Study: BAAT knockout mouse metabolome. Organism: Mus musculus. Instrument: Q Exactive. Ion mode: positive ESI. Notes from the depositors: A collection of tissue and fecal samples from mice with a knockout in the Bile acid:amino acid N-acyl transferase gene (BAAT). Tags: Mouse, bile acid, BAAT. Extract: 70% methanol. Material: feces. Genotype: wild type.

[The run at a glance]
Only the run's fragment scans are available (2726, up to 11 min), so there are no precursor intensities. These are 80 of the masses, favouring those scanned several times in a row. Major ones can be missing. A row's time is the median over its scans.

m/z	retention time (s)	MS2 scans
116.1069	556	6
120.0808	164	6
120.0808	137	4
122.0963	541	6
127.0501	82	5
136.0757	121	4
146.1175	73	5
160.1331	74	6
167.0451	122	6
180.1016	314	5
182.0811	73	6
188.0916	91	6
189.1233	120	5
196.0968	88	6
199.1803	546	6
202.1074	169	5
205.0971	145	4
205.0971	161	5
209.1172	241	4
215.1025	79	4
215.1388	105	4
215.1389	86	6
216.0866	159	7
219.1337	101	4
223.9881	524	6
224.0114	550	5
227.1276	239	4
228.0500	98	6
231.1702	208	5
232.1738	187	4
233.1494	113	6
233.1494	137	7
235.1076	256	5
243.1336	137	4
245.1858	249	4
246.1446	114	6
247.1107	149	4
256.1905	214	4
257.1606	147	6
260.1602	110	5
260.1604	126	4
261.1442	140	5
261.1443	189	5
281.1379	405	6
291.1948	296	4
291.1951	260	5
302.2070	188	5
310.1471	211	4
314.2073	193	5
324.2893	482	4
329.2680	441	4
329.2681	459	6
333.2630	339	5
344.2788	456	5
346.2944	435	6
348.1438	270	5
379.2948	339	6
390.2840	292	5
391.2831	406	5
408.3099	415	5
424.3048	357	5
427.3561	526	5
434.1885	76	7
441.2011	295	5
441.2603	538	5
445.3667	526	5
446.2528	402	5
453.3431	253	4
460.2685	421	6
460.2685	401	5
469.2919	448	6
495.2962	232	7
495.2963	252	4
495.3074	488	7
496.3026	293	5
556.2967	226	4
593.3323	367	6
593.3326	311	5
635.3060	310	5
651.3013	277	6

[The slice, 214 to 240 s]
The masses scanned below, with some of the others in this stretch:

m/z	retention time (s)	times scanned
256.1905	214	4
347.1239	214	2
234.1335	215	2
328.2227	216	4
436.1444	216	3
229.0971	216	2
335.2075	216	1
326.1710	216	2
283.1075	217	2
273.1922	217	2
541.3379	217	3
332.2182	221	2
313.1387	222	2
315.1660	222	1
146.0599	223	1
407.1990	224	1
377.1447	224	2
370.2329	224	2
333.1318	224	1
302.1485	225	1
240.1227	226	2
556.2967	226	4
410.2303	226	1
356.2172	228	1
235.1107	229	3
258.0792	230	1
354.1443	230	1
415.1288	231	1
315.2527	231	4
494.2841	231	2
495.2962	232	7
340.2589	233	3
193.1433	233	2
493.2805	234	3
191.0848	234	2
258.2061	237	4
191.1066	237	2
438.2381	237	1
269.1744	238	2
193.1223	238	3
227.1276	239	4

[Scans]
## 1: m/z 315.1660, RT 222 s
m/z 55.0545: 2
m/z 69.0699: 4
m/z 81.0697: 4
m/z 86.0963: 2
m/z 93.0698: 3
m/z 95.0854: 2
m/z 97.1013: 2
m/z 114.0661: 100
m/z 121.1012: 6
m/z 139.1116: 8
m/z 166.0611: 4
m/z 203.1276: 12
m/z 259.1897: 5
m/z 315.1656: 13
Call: Best ion formula, uncertain: C13H23N4O5+. The call may need more than this one scan.
Fragment ions: 315.1656 = C13H23N4O5+ precursor; 203.1276 = C10H19O4+; 139.1116 = C9H15O+; 121.1012 = C9H13+; 114.0661 = C4H8N3O+; 69.0699 = C5H9+

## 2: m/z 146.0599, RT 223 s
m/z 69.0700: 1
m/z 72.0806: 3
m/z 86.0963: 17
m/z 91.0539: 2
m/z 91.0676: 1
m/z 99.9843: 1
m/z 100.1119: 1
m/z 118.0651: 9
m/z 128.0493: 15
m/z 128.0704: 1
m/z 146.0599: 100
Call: Composition C9H8NO+; not identified further. Likely class: Indoles and derivatives.
Fragment ions: 146.0599 = C9H8NO+ precursor; 128.0493 = C9H6N+ (H2O lost); 118.0651 = C8H8N+ (CO lost); 91.0539 = C7H7+ (C2HNO lost)

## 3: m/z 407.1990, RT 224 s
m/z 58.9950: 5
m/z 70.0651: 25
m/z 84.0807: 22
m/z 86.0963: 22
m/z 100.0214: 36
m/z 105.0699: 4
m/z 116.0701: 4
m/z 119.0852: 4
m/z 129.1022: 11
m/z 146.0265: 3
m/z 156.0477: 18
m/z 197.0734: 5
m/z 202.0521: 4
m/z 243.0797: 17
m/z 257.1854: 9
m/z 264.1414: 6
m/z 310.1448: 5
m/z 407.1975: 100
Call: Tentative formulas, best first: C21H31N2O4S+ 0.69. The first would be C21H30N2O4S as [M+H]+. If C21H31N2O4S+: assigned ions: 264.1414 C15H22NOS+, 257.1854 C13H25N2O3+, 243.0797 C10H15N2O3S+, 197.0734 C9H13N2OS+, 156.0477 C7H10NOS+, 146.0265 C5H8NO2S+, 129.1022 C6H13N2O+, 119.0852 C9H11+, 116.0701 C5H10NO2+, 105.0699 C8H9+, 100.0214 C4H6NS+, 86.0963 C5H12N+, 84.0807 C5H10N+, 70.0651 C4H8N+, 58.9950 C2H3S+.

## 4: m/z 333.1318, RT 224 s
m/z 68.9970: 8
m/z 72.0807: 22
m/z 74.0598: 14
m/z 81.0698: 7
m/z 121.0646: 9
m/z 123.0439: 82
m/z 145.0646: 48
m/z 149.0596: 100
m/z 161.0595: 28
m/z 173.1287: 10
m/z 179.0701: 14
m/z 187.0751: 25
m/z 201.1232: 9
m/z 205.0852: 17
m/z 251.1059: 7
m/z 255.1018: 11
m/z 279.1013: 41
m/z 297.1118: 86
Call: Best ion formula, uncertain: C18H21O6+. A better scan would help confirm this.
Fragment ions: 297.1118 = C18H17O4+ (2 H2O lost); 279.1013 = C18H15O3+ (3 H2O lost); 255.1018 = C16H15O3+ (C2H6O3 lost); 251.1059 = C17H15O2+; 205.0852 = C12H13O3+; 187.0751 = C12H11O2+; 179.0701 = C10H11O3+; 161.0595 = C10H9O2+; 149.0596 = C9H9O2+; 145.0646 = C10H9O+; 123.0439 = C7H7O2+; 121.0646 = C8H9O+; 81.0698 = C6H9+; 68.9970 = C3HO2+

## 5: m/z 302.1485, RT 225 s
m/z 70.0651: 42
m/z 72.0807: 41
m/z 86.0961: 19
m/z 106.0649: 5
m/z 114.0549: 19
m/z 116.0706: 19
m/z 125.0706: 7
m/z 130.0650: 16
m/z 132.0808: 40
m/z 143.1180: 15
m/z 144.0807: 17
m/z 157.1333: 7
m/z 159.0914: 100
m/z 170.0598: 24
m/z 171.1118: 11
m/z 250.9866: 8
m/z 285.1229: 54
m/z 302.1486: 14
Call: [M+H]+ of C16H19N3O3; probably trp-pro, NC(Cc1c[nH]c2ccccc12)C(=O)N1CCCC1C(=O)O or a near isomer. Likely class: Carboxylic acids and derivatives.
Fragment ions: 302.1486 = C16H20N3O3+ precursor; 285.1229 = C16H17N2O3+ (NH3 lost); 171.1118 = C8H15N2O2+; 170.0598 = C11H8NO+; 159.0914 = C10H11N2+; 144.0807 = C10H10N+; 143.1180 = C7H15N2O+; 132.0808 = C9H10N+; 130.0650 = C9H8N+; 125.0706 = C6H9N2O+; 116.0706 = C5H10NO2+; 114.0549 = C5H8NO2+; 106.0649 = C7H8N+; 86.0961 = C5H12N+; 72.0807 = C4H10N+; 70.0651 = C4H8N+

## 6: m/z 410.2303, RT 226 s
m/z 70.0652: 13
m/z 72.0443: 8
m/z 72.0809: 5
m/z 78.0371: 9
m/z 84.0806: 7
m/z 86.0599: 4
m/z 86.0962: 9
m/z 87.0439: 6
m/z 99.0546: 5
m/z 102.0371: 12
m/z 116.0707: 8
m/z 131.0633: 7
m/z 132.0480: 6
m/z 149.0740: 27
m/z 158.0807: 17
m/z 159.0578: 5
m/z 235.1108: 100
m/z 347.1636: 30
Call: By mass alone: 158.0807 C7H12NO3+, 116.0707 C5H10NO2+, 87.0439 C4H7O2+, 86.0962 C5H12N+, 84.0806 C5H10N+, 72.0443 C3H6NO+, 70.0652 C4H8N+.

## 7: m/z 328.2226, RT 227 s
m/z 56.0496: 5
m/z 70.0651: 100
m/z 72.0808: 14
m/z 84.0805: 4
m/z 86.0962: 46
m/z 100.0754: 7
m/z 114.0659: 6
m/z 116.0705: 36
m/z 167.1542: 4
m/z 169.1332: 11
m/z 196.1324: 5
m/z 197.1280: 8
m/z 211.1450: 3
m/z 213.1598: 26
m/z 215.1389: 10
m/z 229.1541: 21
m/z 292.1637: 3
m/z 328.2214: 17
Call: Likely formula C16H29N3O4 ([M+H]+, ion C16H30N3O4+). Likely class: Carboxylic acids and derivatives.
Fragment ions: 328.2214 = C16H30N3O4+ precursor; 229.1541 = C11H21N2O3+ (C5H9NO lost); 215.1389 = C10H19N2O3+; 213.1598 = C11H21N2O2+; 197.1280 = C10H17N2O2+; 196.1324 = C11H18NO2+; 169.1332 = C9H17N2O+; 167.1542 = C10H19N2+; 116.0705 = C5H10NO2+; 114.0659 = C4H8N3O+; 100.0754 = C5H10NO+; 86.0962 = C5H12N+; 84.0805 = C5H10N+; 72.0808 = C4H10N+; 70.0651 = C4H8N+; 56.0496 = C3H6N+
Ranked candidates for C16H29N3O4 [M+H]+: Ile-Val-Pro, CCC(C)C(N)C(=O)NC(C(=O)N1CCCC1C(=O)O)C(C)C 14%; Leu-Val-Pro, CC(C)CC(N)C(=O)NC(C(=O)N1CCCC1C(=O)O)C(C)C 6%; Val-Ile-Pro, CCC(C)C(NC(=O)C(N)C(C)C)C(=O)N1CCCC1C(=O)O 6%; other 74%

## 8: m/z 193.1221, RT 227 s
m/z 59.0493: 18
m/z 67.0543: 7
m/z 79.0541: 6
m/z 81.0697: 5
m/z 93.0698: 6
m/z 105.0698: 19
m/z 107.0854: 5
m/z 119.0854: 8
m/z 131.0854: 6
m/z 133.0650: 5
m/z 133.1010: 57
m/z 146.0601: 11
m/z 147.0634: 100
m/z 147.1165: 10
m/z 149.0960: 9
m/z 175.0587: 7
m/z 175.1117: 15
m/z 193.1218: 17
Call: Composition C12H17O2+; not identified further.
Fragment ions: 193.1218 = C12H17O2+ precursor; 175.1117 = C12H15O+ (H2O lost); 149.0960 = C10H13O+ (C2H4O lost); 147.1165 = C11H15+ (CH2O2 lost); 133.1010 = C10H13+ (C2H4O2 lost); 133.0650 = C9H9O+ (C3H8O lost); 131.0854 = C10H11+ (C2H6O2 lost); 119.0854 = C9H11+ (C3H6O2 lost); 107.0854 = C8H11+ (C4H6O2 lost); 105.0698 = C8H9+ (C4H8O2 lost); 93.0698 = C7H9+; 81.0697 = C6H9+; 79.0541 = C6H7+; 67.0543 = C5H7+; 59.0493 = C3H7O+

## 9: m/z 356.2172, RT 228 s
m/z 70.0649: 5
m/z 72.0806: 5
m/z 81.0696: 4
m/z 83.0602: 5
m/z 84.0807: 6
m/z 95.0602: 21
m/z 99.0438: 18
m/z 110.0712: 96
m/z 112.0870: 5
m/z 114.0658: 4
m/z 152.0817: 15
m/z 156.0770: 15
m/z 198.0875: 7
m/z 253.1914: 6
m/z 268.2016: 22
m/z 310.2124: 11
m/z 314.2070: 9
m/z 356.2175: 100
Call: [M+H]+ of C17H29N3O5, probably N(alpha)-acetyl-N(tele)-(1,4-dihydroxynonan-3-yl)-histidine, CCCCCC(O)C(CCO)n1cnc(CC(NC(C)=O)C(=O)O)c1. Likely class: Carboxylic acids and derivatives.
Fragment ions: 356.2175 = C17H30N3O5+ precursor; 314.2070 = C15H28N3O4+ (C2H2O lost); 310.2124 = C16H28N3O3+ (CH2O2 lost); 268.2016 = C14H26N3O2+ (C3H4O3 lost); 253.1914 = C14H25N2O2+; 198.0875 = C8H12N3O3+ (*n1cnc(CC(NC(C)=O)C(=O)O)c1); 156.0770 = C6H10N3O2+; 152.0817 = C7H10N3O+; 114.0658 = C4H8N3O+; 112.0870 = C5H10N3+; 110.0712 = C5H8N3+ histidine immonium; 99.0438 = C5H7O2+; 95.0602 = C5H7N2+; 84.0807 = C5H10N+; 83.0602 = C4H7N2+; 81.0696 = C6H9+; 72.0806 = C4H10N+; 70.0649 = C4H8N+
Ranked candidates for C17H29N3O5 [M+H]+: N(alpha)-acetyl-N(tele)-(1,4-dihydroxynonan-3-yl)-histidine, CCCCCC(O)C(CCO)n1cnc(CC(NC(C)=O)C(=O)O)c1 77%; other 23%

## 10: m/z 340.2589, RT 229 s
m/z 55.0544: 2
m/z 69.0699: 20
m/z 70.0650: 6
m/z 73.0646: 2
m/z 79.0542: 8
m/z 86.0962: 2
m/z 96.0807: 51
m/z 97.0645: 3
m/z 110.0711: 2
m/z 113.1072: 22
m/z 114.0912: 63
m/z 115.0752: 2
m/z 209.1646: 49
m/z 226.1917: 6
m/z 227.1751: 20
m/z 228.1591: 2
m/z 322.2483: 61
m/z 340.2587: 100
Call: [M+H]+ of C18H33N3O3, probably O=C1CCCCCNC(=O)CCCCCNC(=O)CCCCCN1. Likely class: Lactams.
Fragment ions: 340.2587 = C18H34N3O3+ precursor; 322.2483 = C18H32N3O2+ (H2O lost); 227.1751 = C12H23N2O2+; 226.1917 = C12H24N3O+; 209.1646 = C12H21N2O+; 114.0912 = C6H12NO+; 113.1072 = C6H13N2+; 97.0645 = C6H9O+; 96.0807 = C6H10N+; 79.0542 = C6H7+; 70.0650 = C4H8N+; 69.0699 = C5H9+
Ranked candidates for C18H33N3O3 [M+H]+: O=C1CCCCCNC(=O)CCCCCNC(=O)CCCCCN1 75%; other 25%

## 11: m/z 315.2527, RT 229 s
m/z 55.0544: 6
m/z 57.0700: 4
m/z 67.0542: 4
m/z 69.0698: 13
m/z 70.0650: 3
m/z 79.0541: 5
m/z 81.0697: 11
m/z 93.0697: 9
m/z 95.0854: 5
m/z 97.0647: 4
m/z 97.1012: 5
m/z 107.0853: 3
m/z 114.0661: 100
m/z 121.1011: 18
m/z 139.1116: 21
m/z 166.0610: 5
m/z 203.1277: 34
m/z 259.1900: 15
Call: [M+H]+ of C18H34O4, probably Dibutyl sebacate, CCCCOC(=O)CCCCCCCCC(=O)OCCCC. Likely class: Fatty Acyls.
Fragment ions: 259.1900 = C14H27O4+ (*OC(=O)CCCCCCCCC(=O)OCCCC); 203.1277 = C10H19O4+; 139.1116 = C9H15O+; 121.1011 = C9H13+; 97.1012 = C7H13+; 95.0854 = C7H11+; 93.0697 = C7H9+; 81.0697 = C6H9+; 79.0541 = C6H7+; 69.0698 = C5H9+; 67.0542 = C5H7+; 55.0544 = C4H7+
Ranked candidates for C18H34O4 [M+H]+: Dibutyl sebacate, CCCCOC(=O)CCCCCCCCC(=O)OCCCC 80%; 1-O-butyl 10-O-(2-methylpropyl) decanedioate, CCCCOC(=O)CCCCCCCCC(=O)OCC(C)C 4%; other 16%

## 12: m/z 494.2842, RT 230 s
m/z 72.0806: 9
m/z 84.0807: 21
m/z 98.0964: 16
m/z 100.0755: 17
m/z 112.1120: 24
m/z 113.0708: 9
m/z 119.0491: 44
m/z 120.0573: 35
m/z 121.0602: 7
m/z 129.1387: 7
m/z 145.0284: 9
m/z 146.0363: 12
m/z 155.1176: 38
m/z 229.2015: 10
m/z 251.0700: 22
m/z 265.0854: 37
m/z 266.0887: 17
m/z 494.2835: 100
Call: Likely formula C28H36N4O4 ([M+H]+, ion C28H37N4O4+). The selected precursor is its M+1 isotope peak.

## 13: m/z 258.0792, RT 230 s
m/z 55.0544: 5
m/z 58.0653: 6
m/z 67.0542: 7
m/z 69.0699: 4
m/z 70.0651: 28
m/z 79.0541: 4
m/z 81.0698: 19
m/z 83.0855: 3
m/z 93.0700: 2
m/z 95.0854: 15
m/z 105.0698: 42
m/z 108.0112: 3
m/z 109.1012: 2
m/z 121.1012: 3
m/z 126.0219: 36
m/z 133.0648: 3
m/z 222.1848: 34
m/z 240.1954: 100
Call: Best ion formula, uncertain: C11H16NO4S+. This ion alone may not settle the call.
Fragment ions: 126.0219 = C2H8NO3S+; 105.0698 = C8H9+; 95.0854 = C7H11+; 81.0698 = C6H9+; 79.0541 = C6H7+; 70.0651 = C4H8N+; 69.0699 = C5H9+; 67.0542 = C5H7+; 58.0653 = C3H8N+; 55.0544 = C4H7+

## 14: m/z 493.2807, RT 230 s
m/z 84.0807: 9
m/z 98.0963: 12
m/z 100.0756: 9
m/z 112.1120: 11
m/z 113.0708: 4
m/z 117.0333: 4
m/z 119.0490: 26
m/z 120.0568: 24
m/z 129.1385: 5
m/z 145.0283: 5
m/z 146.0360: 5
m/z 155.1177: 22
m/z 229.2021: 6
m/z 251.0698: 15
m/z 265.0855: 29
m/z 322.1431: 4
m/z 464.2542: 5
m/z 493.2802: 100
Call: Tentatively O=C1C2c3cc(ccc3OC2c2ccc(O)cc2)C2CC(O)=NCCCN1CCCCNCCCN2 or a related isomer (C28H36N4O4, [M+H]+).
Fragment ions: 493.2802 = C28H37N4O4+ precursor; 464.2542 = C27H34N3O4+ (CH3N lost); 322.1431 = C20H20NO3+; 265.0855 = C17H13O3+; 251.0698 = C16H11O3+; 229.2021 = C11H25N4O+; 155.1177 = C8H15N2O+; 146.0360 = C9H6O2+•; 145.0283 = C9H5O2+; 129.1385 = C7H17N2+; 120.0568 = C8H8O+•; 119.0490 = C8H7O+; 117.0333 = C8H5O+; 113.0708 = C5H9N2O+; 112.1120 = C7H14N+; 100.0756 = C5H10NO+; 98.0963 = C6H12N+; 84.0807 = C5H10N+
Ranked candidates for C28H36N4O4 [M+H]+: O=C1C2c3cc(ccc3OC2c2ccc(O)cc2)C2CC(O)=NCCCN1CCCCNCCCN2 35%; O=C1CC2NCCCNCCCCN(CCCN1)C(=O)C=Cc1ccc(O)c(c1)Oc1ccc2cc1 12%; O=C1CC2NCCCNCCCCN(CCCN1)C(=O)C1c3c(cccc32)OC1c1ccc(O)cc1 11%; O=C1CC2NCCCCNCCCN(CCCN1)C(=O)C1c3cc2ccc3OC1c1ccc(O)cc1 6%; other 36%

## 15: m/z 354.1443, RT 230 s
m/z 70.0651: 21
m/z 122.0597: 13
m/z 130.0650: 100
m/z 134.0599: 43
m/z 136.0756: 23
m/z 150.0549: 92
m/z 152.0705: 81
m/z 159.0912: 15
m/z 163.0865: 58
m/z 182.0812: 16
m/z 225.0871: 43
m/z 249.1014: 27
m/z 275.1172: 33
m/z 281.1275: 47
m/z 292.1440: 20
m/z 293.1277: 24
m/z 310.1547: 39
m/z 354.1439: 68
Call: Likely formula C19H19N3O4 ([M+H]+, ion C19H20N3O4+).
Fragment ions: 354.1439 = C19H20N3O4+ precursor; 310.1547 = C18H20N3O2+ (CO2 lost); 293.1277 = C18H17N2O2+ (CH3NO2 lost); 292.1440 = C18H18N3O+ (CH2O3 lost); 281.1275 = C17H17N2O2+ (C2H3NO2 lost); 275.1172 = C18H15N2O+ (CH5NO3 lost); 249.1014 = C16H13N2O+; 225.0871 = C10H13N2O4+; 182.0812 = C9H12NO3+; 163.0865 = C9H11N2O+; 159.0912 = C10H11N2+; 152.0705 = C8H10NO2+; 150.0549 = C8H8NO2+; 136.0756 = C8H10NO+; 134.0599 = C8H8NO+; 130.0650 = C9H8N+; 122.0597 = C7H8NO+; 70.0651 = C4H8N+
Ranked candidates for C19H19N3O4 [M+H]+: Cc1ncc(CO)c(C2NC(C(=O)O)Cc3c2[nH]c2ccccc32)c1O 46%; Cc1ncc(CO)c(C=NC(Cc2c[nH]c3ccccc23)C(=O)O)c1O 9%; O=C(O)C1=CC(=CC=NC(Cc2c[nH]c3ccccc23)C(=O)O)CCN1 3%; other 42%

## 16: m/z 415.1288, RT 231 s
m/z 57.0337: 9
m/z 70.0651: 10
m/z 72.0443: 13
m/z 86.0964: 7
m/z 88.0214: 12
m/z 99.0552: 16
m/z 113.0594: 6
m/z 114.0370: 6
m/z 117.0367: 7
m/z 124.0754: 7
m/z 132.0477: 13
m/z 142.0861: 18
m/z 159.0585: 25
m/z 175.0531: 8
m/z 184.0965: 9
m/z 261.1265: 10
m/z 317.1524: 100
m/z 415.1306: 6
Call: [M+H]+ of C14H27N2O8PS, probably CCC(=O)SCCNC(=O)CCNC(=O)C(O)C(C)(C)COP(=O)(O)O. Likely class: Carboxylic acids and derivatives.
Fragment ions: 415.1306 = C14H28N2O8PS+ precursor; 317.1524 = C14H25N2O4S+ (*CC(C)(C)C(O)C(=O)NCCC(=O)NCCSC(=O)CC); 261.1265 = C11H21N2O3S+; 184.0965 = C9H14NO3+; 159.0585 = C6H11N2OS+; 142.0861 = C7H12NO2+; 132.0477 = C5H10NOS+ (*NCCSC(=O)CC); 124.0754 = C7H10NO+; 117.0367 = C5H9OS+ (*CCSC(=O)CC); 114.0370 = C5H8NS+; 113.0594 = C6H9O2+; 99.0552 = C4H7N2O+; 88.0214 = C3H6NS+; 86.0964 = C5H12N+; 72.0443 = C3H6NO+; 70.0651 = C4H8N+; 57.0337 = C3H5O+
Ranked candidates for C14H27N2O8PS [M+H]+: CCC(=O)SCCNC(=O)CCNC(=O)C(O)C(C)(C)COP(=O)(O)O 77%; other 23%

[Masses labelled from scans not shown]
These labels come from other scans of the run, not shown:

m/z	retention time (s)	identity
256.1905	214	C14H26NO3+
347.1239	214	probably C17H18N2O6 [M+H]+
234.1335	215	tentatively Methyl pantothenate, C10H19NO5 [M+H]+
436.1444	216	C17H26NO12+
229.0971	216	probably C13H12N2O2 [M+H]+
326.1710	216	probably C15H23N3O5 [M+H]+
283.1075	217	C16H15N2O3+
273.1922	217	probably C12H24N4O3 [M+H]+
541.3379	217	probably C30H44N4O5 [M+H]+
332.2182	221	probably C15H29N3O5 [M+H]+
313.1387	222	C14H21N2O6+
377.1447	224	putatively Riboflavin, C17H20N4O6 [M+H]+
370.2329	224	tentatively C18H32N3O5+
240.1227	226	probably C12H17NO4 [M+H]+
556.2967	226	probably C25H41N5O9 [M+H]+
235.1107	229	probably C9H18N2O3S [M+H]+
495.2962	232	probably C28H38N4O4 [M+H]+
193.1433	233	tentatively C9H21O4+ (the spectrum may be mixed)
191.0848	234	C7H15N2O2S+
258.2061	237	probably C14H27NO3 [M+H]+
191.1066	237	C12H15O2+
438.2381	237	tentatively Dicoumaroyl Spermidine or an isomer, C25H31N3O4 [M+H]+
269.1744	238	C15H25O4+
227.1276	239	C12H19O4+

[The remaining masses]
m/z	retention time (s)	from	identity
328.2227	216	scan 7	probably C16H29N3O4 [M+H]+
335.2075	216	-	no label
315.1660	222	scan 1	tentatively C13H23N4O5+
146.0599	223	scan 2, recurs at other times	C9H8NO+ (perhaps background, or a peak's tail)
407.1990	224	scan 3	no label
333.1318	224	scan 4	tentatively C18H21O6+
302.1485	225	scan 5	likely trp-pro or an isomer, C16H19N3O3 [M+H]+
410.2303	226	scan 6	no label
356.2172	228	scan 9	likely N(alpha)-acetyl-N(tele)-(1,4-dihydroxynonan-3-yl)-histidine, C17H29N3O5 [M+H]+
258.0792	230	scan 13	tentatively C11H16NO4S+
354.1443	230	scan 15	probably C19H19N3O4 [M+H]+
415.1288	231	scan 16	likely CCC(=O)SCCNC(=O)CCNC(=O)C(O)C(C)(C)COP(=O)(O)O, C14H27N2O8PS [M+H]+
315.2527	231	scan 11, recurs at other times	likely Dibutyl sebacate, C18H34O4 [M+H]+, usually a lab contaminant (perhaps background, or a peak's tail)
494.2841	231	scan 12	perhaps an isotope peak of C28H37N4O4+
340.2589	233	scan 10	likely O=C1CCCCCNC(=O)CCCCCNC(=O)CCCCCN1, C18H33N3O3 [M+H]+, usually a lab contaminant
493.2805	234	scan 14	tentatively O=C1C2c3cc(ccc3OC2c2ccc(O)cc2)C2CC(O)=NCCCN1CCCCNCCCN2 or an isomer, C28H36N4O4 [M+H]+
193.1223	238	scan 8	C12H17O2+